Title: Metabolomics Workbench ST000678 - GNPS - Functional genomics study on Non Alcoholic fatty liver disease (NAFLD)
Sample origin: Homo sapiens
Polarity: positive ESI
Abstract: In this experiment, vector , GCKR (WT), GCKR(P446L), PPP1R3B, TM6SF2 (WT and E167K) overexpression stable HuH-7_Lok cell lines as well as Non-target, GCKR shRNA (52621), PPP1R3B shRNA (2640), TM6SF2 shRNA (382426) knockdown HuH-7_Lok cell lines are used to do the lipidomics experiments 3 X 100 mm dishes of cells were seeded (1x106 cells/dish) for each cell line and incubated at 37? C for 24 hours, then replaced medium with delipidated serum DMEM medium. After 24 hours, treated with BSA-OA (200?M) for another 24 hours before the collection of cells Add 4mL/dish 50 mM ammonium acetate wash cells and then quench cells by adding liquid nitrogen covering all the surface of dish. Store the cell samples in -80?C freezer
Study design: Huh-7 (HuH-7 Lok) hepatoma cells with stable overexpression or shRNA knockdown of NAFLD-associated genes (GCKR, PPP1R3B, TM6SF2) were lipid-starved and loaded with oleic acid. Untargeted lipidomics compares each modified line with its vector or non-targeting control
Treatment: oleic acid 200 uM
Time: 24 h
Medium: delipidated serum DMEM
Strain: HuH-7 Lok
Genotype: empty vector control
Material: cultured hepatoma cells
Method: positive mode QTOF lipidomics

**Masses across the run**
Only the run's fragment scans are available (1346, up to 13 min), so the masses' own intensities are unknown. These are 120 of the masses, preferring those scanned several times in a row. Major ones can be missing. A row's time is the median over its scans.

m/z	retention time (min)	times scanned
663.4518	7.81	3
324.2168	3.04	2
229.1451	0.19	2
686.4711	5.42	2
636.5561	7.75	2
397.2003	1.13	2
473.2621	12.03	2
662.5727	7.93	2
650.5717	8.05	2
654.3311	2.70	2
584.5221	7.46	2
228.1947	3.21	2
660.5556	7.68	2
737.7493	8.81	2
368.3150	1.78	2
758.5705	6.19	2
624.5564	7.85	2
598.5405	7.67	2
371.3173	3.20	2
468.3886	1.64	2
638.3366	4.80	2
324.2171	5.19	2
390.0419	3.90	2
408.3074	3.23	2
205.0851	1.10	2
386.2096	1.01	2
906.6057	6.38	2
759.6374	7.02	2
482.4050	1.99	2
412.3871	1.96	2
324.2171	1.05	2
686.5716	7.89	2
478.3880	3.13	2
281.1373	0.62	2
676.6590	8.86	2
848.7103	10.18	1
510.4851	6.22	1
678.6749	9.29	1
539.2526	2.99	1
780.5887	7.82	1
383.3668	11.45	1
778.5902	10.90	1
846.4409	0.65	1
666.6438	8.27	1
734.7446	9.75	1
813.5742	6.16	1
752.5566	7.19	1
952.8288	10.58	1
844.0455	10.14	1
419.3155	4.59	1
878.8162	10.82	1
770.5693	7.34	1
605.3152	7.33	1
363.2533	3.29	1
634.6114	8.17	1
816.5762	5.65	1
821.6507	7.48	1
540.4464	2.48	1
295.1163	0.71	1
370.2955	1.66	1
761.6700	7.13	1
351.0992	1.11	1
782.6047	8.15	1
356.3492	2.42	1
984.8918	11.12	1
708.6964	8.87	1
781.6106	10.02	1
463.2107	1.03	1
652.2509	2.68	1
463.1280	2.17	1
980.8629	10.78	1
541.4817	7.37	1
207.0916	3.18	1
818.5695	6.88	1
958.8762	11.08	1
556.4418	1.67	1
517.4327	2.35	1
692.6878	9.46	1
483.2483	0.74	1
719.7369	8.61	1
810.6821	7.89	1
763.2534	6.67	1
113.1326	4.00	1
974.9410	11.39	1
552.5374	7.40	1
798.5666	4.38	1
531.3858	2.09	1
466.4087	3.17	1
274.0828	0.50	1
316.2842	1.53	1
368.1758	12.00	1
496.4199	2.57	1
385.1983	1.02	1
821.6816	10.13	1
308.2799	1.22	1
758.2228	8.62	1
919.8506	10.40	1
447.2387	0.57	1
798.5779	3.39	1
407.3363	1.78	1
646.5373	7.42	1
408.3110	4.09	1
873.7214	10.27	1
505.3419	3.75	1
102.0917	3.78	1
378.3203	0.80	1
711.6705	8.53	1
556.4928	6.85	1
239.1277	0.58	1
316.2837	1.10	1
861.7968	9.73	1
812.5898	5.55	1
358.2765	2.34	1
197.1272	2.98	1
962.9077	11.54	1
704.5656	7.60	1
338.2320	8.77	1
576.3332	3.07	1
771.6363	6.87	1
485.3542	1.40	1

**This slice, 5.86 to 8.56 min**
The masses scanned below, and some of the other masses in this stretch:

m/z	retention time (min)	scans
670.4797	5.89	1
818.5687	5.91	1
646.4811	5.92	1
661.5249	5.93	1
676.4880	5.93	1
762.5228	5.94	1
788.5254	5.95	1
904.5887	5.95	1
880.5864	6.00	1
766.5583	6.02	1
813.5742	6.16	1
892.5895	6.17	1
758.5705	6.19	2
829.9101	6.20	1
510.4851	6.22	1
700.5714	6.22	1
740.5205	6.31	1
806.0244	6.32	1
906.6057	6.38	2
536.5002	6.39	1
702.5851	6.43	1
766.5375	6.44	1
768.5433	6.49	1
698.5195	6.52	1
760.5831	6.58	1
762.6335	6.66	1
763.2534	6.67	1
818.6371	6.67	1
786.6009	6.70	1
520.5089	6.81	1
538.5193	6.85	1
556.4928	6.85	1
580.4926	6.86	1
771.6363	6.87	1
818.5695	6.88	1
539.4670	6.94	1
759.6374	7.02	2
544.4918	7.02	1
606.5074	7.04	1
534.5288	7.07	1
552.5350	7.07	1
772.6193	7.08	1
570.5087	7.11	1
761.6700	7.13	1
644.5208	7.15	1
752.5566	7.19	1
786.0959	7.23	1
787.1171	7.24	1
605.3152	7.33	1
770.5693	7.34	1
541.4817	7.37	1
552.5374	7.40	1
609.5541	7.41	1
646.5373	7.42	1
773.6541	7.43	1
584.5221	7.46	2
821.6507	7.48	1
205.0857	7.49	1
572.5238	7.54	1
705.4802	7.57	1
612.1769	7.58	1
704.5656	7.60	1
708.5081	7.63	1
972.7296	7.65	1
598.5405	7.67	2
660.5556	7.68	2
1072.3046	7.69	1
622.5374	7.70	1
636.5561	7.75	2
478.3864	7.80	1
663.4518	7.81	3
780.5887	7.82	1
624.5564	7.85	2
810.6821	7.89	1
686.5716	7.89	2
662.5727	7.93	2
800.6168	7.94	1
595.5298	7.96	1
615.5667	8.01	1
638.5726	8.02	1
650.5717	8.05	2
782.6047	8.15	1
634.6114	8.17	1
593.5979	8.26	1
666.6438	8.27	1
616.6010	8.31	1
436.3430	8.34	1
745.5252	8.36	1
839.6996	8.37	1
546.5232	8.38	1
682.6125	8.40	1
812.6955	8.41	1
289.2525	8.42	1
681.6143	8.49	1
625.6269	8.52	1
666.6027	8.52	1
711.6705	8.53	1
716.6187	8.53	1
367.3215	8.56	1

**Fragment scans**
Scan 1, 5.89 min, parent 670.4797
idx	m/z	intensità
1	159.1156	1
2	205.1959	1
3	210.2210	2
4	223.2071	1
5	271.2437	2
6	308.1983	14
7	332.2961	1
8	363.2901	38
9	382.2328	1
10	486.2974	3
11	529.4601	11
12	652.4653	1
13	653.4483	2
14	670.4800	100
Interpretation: Tentatively the lipid PE O-32:4 (C37H68NO7P, [M+H]+).
Peaks:
670.4800 = C37H69NO7P+ precursor
653.4483 = C37H66O7P+
529.4601 = C35H61O3+
486.2974 = C25H45NO6P+
363.2901 = C23H39O3+

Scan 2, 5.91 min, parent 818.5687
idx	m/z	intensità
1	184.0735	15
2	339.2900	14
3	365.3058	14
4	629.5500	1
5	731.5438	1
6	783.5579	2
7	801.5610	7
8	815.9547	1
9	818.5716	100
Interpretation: The ion is best explained as C47H81NO8P+.
Peaks:
818.5716 = C47H81NO8P+ precursor
801.5610 = C47H80NO7P+•
629.5500 = C41H73O4+
365.3058 = C23H41O3+
339.2900 = C21H39O3+
184.0735 = C5H15NO4P+

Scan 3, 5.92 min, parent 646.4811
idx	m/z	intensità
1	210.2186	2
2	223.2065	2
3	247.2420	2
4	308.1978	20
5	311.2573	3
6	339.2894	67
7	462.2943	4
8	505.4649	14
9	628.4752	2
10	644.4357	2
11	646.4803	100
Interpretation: Tentatively the lipid PE O-30:2 (C35H68NO7P, [M+H]+).
Peaks:
646.4803 = C35H69NO7P+ precursor
462.2943 = C23H45NO6P+
339.2894 = C21H39O3+
311.2573 = C19H35O3+
308.1978 = C14H31NO4P+

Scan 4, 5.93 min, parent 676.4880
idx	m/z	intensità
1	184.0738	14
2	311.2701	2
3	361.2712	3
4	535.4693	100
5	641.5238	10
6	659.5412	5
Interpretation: The ion is C36H71NO8P+. Class: Glycerophospholipids.
Peaks:
535.4693 = C34H63O4+
184.0738 = C5H15NO4P+

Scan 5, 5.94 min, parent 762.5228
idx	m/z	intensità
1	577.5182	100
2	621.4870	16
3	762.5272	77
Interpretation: Lipid: PS 34:1 (C40H76NO10P, [M+H]+).
Peaks:
762.5272 = C40H77NO10P+ precursor
577.5182 = C37H69O4+

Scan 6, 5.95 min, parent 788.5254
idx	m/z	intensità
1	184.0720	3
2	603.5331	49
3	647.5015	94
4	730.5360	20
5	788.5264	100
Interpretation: Level 3: PE 40:8 | C45H74NO8P | [M+H]+.
Peaks:
788.5264 = C45H75NO8P+ precursor
647.5015 = C43H67O4+
603.5331 = C39H71O4+

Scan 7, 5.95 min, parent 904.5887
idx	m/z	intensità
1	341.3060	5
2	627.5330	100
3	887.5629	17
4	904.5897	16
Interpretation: Likely formula C47H83O13P ([M+NH4]+, ion C47H87NO13P+). Class: Glycerophospholipids.
Peaks:
904.5897 = C47H87NO13P+ precursor
887.5629 = C47H84O13P+
627.5330 = C41H71O4+
341.3060 = C21H41O3+

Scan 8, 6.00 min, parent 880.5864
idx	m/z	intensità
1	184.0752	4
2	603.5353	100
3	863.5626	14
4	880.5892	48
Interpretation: Likely formula C45H83O13P ([M+NH4]+, ion C45H87NO13P+). Class: Glycerophospholipids.
Peaks:
880.5892 = C45H87NO13P+ precursor
863.5626 = C45H84O13P+
603.5353 = C39H71O4+
184.0752 = C12H10NO+

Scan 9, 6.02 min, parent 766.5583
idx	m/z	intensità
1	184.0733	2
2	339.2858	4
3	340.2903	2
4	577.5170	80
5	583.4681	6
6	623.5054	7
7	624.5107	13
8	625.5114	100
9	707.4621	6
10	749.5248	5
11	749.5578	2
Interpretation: Fragments are those of a phosphatidylglycerol (or its isomer BMP). Mass fits PG 34:1, C40H77O10P, as [M+NH4]+.
Peaks:
625.5114 = C34H74O7P+
624.5107 = C37H71NO4P+
577.5170 = C37H69O4+

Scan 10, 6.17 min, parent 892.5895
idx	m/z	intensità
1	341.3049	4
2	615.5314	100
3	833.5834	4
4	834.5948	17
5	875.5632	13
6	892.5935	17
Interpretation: [M+NH4]+ of PI 37:3, C46H83O13P (rule-based lipid annotation). Sum composition; the individual chains are not resolved.
Peaks:
892.5935 = C46H87NO13P+ precursor
875.5632 = C46H84O13P+
615.5314 = C40H71O4+

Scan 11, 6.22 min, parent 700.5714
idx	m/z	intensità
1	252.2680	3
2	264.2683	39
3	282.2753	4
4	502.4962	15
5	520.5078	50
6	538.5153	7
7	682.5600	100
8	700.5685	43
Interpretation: Fragments are those of a hexosylceramide. Mass fits HexCer 18:1;O2/16:0, C40H77NO8, as [M+H]+.
Peaks:
700.5685 = C40H78NO8+ precursor
682.5600 = C40H76NO7+
538.5153 = C34H68NO3+
520.5078 = C34H66NO2+
502.4962 = C34H64NO+
264.2683 = C18H34N+

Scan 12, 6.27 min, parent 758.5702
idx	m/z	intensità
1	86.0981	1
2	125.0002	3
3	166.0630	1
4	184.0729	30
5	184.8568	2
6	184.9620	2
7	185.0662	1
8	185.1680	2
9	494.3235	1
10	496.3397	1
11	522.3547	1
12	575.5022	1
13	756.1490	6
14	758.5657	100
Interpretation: [M+H]+ of PC 34:2, C42H80NO8P (rule-based lipid annotation). Only the total of carbons and double bonds is known.
Peaks:
758.5657 = C42H81NO8P+ precursor
184.0729 = C5H15NO4P+
125.0002 = C2H6O4P+

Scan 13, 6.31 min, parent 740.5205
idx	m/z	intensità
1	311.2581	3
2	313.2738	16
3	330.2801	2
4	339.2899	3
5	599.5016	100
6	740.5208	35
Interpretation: Fragments are those of a phosphatidylethanolamine. Mass fits PE 36:4, C41H74NO8P, as [M+H]+. Only the total of carbons and double bonds is known.
Peaks:
740.5208 = C41H75NO8P+ precursor
599.5016 = C39H67O4+
313.2738 = C19H37O3+

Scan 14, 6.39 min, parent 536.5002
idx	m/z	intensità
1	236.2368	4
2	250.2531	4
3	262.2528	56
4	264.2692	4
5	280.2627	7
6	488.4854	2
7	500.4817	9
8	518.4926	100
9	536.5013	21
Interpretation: Likely formula C34H65NO3 ([M+H]+, ion C34H66NO3+). Class: Sphingolipids.
Peaks:
536.5013 = C34H66NO3+ precursor
518.4926 = C34H64NO2+
500.4817 = C34H62NO+
280.2627 = C18H34NO+
264.2692 = C18H34N+
262.2528 = C18H32N+
250.2531 = C17H32N+

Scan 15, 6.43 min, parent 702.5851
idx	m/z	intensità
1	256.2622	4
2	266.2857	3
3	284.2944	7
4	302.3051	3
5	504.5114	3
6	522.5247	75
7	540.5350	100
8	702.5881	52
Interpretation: [M+H]+ of C40H79NO8. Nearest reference: HexCer 34:0;O2; the fit is partial. (hexosylceramide).
Peaks:
702.5881 = C40H80NO8+ precursor
540.5350 = C34H70NO3+
522.5247 = C34H68NO2+
504.5114 = C34H66NO+
284.2944 = C18H38NO+
256.2622 = C16H34NO+

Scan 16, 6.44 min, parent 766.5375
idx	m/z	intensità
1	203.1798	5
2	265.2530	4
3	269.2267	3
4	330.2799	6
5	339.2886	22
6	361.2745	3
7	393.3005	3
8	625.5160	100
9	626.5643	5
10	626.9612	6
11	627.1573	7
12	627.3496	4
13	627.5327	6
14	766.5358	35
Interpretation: phosphatidylethanolamine; PE 38:5; C43H76NO8P; [M+H]+.
Peaks:
766.5358 = C43H77NO8P+ precursor
627.5327 = C41H71O4+
339.2886 = C21H39O3+
330.2799 = C22H36NO+
203.1798 = C15H23+

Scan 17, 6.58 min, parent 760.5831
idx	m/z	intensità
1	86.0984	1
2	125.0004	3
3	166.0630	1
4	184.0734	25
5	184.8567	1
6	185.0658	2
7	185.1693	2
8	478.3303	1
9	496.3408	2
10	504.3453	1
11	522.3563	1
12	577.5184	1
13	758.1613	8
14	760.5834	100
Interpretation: Fragments are those of a phosphatidylcholine. Mass fits PC 34:1, C42H82NO8P, as [M+H]+.
Peaks:
760.5834 = C42H83NO8P+ precursor
577.5184 = C37H69O4+
522.3563 = C26H53NO7P+
504.3453 = C26H51NO6P+
496.3408 = C24H51NO7P+
184.0734 = C5H15NO4P+
125.0004 = C2H6O4P+

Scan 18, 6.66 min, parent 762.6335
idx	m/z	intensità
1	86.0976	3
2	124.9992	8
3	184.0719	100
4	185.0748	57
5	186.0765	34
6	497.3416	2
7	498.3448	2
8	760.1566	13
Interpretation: [M+H]+ of PC O-35:0, C43H88NO7P (rule-based lipid annotation).
Peaks:
186.0765 = C8H12NO4+
184.0719 = C5H15NO4P+
124.9992 = C2H6O4P+

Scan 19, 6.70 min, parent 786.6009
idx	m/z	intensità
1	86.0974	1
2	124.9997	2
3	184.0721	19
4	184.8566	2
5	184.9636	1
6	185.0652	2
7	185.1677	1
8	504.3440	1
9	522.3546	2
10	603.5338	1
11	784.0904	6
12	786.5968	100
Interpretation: phosphatidylcholine; PC 36:2; C44H84NO8P; [M+H]+. Sum composition; the individual chains are not resolved.
Peaks:
786.5968 = C44H85NO8P+ precursor
522.3546 = C26H53NO7P+
504.3440 = C26H51NO6P+
184.0721 = C5H15NO4P+
124.9997 = C2H6O4P+
86.0974 = C5H12N+

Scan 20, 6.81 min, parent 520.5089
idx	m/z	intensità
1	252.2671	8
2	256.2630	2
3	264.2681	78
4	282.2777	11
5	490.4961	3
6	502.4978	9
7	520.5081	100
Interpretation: The ion is C34H66NO2+. Class: Sphingolipids.
Peaks:
520.5081 = C34H66NO2+ precursor
502.4978 = C34H64NO+
282.2777 = C18H36NO+
264.2681 = C18H34N+
252.2671 = C17H34N+

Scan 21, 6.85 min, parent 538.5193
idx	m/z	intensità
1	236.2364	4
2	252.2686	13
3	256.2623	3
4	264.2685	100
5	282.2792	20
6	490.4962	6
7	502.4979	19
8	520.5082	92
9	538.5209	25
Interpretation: ceramide; Cer 18:1;O2/16:0; C34H67NO3; [M+H]+.
Peaks:
538.5209 = C34H68NO3+ precursor
520.5082 = C34H66NO2+
502.4979 = C34H64NO+
490.4962 = C33H64NO+
282.2792 = C18H36NO+
264.2685 = C18H34N+
252.2686 = C17H34N+
236.2364 = C16H30N+

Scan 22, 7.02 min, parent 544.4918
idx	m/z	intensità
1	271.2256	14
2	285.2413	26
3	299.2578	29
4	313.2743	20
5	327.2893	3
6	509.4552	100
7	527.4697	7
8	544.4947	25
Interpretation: DG 29:0, C32H62O5, [M+NH4]+; diacylglycerol by its class-specific fragments. Only the total of carbons and double bonds is known.
Peaks:
544.4947 = C32H66NO5+ precursor
527.4697 = C32H63O5+
509.4552 = C32H61O4+
313.2743 = C19H37O3+
299.2578 = C18H35O3+
285.2413 = C17H33O3+
271.2256 = C16H31O3+

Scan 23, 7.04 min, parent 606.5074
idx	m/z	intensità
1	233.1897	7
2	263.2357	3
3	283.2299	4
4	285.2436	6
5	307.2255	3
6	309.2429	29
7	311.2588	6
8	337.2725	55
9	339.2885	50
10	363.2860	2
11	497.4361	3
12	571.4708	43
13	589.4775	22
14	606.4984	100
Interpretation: Lipid: DG 34:4 (C37H64O5, [M+NH4]+). Sum composition; the individual chains are not resolved.
Peaks:
589.4775 = C37H65O5+
571.4708 = C37H63O4+
497.4361 = C34H57O2+
339.2885 = C21H39O3+
337.2725 = C21H37O3+
311.2588 = C19H35O3+
309.2429 = C19H33O3+
307.2255 = C19H31O3+
285.2436 = C17H33O3+
263.2357 = C18H31O+
233.1897 = C16H25O+

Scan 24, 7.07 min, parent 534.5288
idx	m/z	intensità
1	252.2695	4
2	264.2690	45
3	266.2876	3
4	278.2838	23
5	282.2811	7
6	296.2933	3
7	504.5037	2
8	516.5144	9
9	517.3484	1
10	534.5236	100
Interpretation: Likely formula C35H69NO3 ([M+H-H2O]+, ion C35H68NO2+). Class: Sphingolipids.
Peaks:
534.5236 = C35H68NO2+ precursor
516.5144 = C35H66NO+
296.2933 = C19H38NO+
278.2838 = C19H36N+
264.2690 = C18H34N+
252.2695 = C17H34N+

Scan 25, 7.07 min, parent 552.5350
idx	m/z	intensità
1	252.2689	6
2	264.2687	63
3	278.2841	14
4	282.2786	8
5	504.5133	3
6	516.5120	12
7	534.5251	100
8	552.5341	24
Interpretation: Comes out with scan 24, and together they fit one molecule, C35H69NO3, as [M+H-H2O]+ there and [M+H]+ here. Fragments are those of a ceramide. Mass fits Cer 18:1;O2/17:0, C35H69NO3, as [M+H]+. Double-bond positions are not determined.
Peaks:
552.5341 = C35H70NO3+ precursor
534.5251 = C35H68NO2+
516.5120 = C35H66NO+
282.2786 = C18H36NO+
278.2841 = C19H36N+
264.2687 = C18H34N+
252.2689 = C17H34N+

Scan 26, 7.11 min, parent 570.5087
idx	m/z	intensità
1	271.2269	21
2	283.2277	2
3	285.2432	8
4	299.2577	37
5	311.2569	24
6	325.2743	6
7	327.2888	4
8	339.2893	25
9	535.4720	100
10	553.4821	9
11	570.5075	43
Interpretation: [M+NH4]+ of DG 31:1, C34H64O5 (rule-based lipid annotation).
Peaks:
570.5075 = C34H68NO5+ precursor
553.4821 = C34H65O5+
535.4720 = C34H63O4+
339.2893 = C21H39O3+
325.2743 = C20H37O3+
311.2569 = C19H35O3+
299.2577 = C18H35O3+
285.2432 = C17H33O3+
271.2269 = C16H31O3+

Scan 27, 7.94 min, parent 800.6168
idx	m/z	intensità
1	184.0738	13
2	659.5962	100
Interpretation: The ion is C45H87NO8P+. Class: Glycerophospholipids.
Peaks:
659.5962 = C43H79O4+
184.0738 = C5H15NO4P+

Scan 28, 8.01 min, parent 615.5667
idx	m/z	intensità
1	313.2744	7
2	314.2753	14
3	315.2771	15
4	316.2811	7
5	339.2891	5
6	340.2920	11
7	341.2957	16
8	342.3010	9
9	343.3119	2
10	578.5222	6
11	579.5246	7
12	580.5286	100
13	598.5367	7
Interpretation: Losses from the precursor: H2O + NH3 to 580.5286. Candidate ion formulas, none certain: C36H75N2O5+ 0.84. Assuming C36H75N2O5+: fragment formulas: 598.5367 C36H72NO5+, 580.5286 C36H70NO4+, 342.3010 C20H40NO3+, 315.2771 C21H35N2+, 313.2744 C19H37O3+. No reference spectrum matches.

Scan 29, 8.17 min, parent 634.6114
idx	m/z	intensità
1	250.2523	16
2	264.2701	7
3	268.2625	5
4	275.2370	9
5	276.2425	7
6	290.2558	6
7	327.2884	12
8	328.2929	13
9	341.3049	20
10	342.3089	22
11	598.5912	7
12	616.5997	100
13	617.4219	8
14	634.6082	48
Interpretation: Likely formula C41H79NO3 ([M+H]+, ion C41H80NO3+). Class: Sphingolipids.
Peaks:
634.6082 = C41H80NO3+ precursor
616.5997 = C41H78NO2+
598.5912 = C41H76NO+
341.3049 = C21H41O3+
327.2884 = C20H39O3+
275.2370 = C19H31O+
268.2625 = C17H34NO+
250.2523 = C17H32N+

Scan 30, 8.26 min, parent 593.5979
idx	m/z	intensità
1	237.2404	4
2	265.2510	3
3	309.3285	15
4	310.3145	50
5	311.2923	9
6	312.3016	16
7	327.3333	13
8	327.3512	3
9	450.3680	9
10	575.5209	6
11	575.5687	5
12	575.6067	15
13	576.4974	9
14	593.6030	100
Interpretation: Likely formula C38H76N2O2 ([M+H]+, ion C38H77N2O2+).

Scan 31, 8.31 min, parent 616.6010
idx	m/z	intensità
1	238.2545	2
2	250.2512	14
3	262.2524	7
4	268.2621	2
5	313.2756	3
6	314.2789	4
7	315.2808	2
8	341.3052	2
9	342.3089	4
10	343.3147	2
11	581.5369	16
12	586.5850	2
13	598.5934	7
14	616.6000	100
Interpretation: Best ion formula, uncertain: C41H78NO2+.

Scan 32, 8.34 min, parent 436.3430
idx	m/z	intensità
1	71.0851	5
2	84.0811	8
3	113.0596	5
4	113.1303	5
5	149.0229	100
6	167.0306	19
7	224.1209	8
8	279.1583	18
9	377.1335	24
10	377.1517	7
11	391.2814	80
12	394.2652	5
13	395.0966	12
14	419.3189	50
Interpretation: Small ions: 84.0811 C5H10N+, 71.0851 C5H11+. No confident formula. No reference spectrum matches.

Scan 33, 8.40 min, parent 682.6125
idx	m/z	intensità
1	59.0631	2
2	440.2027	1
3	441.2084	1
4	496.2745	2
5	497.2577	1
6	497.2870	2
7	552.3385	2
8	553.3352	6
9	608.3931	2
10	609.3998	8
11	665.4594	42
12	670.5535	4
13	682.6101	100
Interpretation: The ion is C43H81NNaO3+. This ion alone may not settle the call.

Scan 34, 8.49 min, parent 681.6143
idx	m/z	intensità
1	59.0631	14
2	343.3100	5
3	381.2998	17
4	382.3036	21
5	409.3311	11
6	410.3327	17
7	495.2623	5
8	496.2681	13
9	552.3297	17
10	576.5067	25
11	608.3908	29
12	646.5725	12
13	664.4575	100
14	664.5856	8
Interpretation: The ion is C41H81N2O5+. This ion alone may not settle the call.

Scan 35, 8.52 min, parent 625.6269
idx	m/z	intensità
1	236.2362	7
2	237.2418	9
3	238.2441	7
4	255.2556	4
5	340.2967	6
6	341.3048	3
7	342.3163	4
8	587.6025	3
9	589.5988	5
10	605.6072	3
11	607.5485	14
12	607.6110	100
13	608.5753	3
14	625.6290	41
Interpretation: Candidate ion formulas, none certain: C39H81N2O3+ 0.13. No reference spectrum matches.

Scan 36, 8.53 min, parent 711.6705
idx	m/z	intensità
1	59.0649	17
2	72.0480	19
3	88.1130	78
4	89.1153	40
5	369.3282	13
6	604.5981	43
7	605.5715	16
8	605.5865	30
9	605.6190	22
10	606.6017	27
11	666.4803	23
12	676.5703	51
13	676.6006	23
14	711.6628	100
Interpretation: Small ions: 88.1130 C5H14N+. No confident formula. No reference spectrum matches.

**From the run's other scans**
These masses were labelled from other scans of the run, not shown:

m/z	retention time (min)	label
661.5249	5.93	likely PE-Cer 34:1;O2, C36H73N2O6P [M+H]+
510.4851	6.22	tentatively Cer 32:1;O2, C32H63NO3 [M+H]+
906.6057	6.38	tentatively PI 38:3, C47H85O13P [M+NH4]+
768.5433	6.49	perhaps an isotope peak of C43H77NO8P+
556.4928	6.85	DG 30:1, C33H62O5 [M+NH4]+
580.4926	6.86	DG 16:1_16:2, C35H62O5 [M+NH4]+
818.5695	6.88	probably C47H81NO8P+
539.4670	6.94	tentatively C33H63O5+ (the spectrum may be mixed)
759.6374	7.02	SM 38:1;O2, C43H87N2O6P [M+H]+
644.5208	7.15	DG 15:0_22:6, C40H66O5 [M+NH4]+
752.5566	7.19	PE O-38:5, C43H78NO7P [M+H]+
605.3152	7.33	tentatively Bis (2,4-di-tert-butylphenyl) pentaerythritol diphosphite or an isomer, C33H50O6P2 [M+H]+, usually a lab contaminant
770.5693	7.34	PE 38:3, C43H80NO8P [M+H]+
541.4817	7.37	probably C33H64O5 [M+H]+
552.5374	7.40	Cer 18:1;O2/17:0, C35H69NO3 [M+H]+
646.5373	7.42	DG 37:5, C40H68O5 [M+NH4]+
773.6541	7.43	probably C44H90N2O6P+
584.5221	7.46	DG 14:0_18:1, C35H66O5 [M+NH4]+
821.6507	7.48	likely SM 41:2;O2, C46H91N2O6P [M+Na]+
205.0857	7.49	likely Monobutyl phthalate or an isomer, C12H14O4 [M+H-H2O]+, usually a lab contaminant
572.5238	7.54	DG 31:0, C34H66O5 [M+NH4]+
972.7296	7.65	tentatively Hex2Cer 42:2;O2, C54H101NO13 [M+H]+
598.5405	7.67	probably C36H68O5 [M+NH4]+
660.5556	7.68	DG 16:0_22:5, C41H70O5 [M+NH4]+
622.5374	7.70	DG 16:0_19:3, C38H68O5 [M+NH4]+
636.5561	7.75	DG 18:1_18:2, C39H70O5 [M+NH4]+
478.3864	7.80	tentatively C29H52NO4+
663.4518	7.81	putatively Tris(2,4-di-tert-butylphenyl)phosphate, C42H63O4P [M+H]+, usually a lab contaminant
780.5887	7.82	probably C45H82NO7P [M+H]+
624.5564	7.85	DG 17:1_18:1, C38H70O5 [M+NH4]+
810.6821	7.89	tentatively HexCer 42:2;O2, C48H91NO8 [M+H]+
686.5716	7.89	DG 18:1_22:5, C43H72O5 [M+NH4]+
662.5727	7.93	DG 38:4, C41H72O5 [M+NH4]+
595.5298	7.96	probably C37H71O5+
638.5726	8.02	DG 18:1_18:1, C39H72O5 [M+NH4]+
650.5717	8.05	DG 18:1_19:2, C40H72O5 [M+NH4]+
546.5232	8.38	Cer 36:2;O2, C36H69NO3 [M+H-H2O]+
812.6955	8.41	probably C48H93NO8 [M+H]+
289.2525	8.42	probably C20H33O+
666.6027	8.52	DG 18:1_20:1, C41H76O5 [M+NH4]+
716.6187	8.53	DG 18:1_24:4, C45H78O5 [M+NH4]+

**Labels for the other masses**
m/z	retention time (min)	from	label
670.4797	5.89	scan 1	tentatively PE O-32:4, C37H68NO7P [M+H]+
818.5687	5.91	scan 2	C47H81NO8P+
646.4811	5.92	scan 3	tentatively PE O-30:2, C35H68NO7P [M+H]+
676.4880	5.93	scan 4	C36H71NO8P+
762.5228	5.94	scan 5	PS 34:1, C40H76NO10P [M+H]+
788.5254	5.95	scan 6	PE 40:8, C45H74NO8P [M+H]+
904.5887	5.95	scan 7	probably C47H83O13P [M+NH4]+
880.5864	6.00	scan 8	probably C45H83O13P [M+NH4]+
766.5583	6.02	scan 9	PG 34:1 or its isomer BMP, C40H77O10P [M+NH4]+
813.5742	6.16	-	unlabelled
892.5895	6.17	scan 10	PI 37:3, C46H83O13P [M+NH4]+
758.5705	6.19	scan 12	PC 34:2, C42H80NO8P [M+H]+
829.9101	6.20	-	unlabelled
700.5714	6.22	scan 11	HexCer 18:1;O2/16:0, C40H77NO8 [M+H]+
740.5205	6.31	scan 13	PE 36:4, C41H74NO8P [M+H]+
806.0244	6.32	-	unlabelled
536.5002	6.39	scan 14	probably C34H65NO3 [M+H]+
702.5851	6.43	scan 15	tentatively HexCer 34:0;O2 or an isomer, C40H79NO8 [M+H]+
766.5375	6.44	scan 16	PE 38:5, C43H76NO8P [M+H]+
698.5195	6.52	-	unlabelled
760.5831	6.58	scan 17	PC 34:1, C42H82NO8P [M+H]+
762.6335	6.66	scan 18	PC O-35:0, C43H88NO7P [M+H]+
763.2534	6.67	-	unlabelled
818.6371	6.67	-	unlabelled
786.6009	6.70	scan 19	PC 36:2, C44H84NO8P [M+H]+
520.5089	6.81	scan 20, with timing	probably [M+H-H2O]+ of the molecule that gives 538.5193 (Cer 18:1;O2/16:0)
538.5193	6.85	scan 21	Cer 18:1;O2/16:0, C34H67NO3 [M+H]+
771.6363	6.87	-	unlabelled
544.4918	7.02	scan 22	DG 29:0, C32H62O5 [M+NH4]+
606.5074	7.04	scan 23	DG 34:4, C37H64O5 [M+NH4]+
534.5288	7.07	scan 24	probably C35H69NO3 [M+H-H2O]+
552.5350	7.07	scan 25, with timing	probably [M+H]+ of the molecule that gives 534.5288 (C35H69NO3)
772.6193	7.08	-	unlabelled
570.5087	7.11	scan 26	DG 31:1, C34H64O5 [M+NH4]+
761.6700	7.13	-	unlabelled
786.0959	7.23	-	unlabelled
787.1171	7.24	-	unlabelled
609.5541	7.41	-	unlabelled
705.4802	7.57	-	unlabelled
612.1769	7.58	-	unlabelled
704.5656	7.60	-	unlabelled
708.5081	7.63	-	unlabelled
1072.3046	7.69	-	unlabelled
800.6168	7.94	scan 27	C45H87NO8P+
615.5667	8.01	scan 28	unlabelled
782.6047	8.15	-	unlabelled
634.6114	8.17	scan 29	probably C41H79NO3 [M+H]+
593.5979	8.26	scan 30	probably C38H76N2O2 [M+H]+
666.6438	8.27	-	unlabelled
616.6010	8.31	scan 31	tentatively C41H78NO2+
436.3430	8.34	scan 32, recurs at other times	unlabelled (perhaps background, or a peak's tail)
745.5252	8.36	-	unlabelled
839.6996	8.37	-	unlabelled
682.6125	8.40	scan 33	probably C43H81NNaO3+
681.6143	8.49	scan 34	probably C41H81N2O5+
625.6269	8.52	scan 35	unlabelled
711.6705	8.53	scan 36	unlabelled
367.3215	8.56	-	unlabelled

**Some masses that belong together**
- At 6.85 min, 2 masses probably come from one molecule, Cer 18:1;O2/16:0 (C34H67NO3): 538.5193 [M+H]+ and 520.5089 [M+H-H2O]+.
- At 7.07 min, 2 masses probably come from one molecule, C35H69NO3: 534.5288 [M+H-H2O]+ and 552.5350 [M+H]+.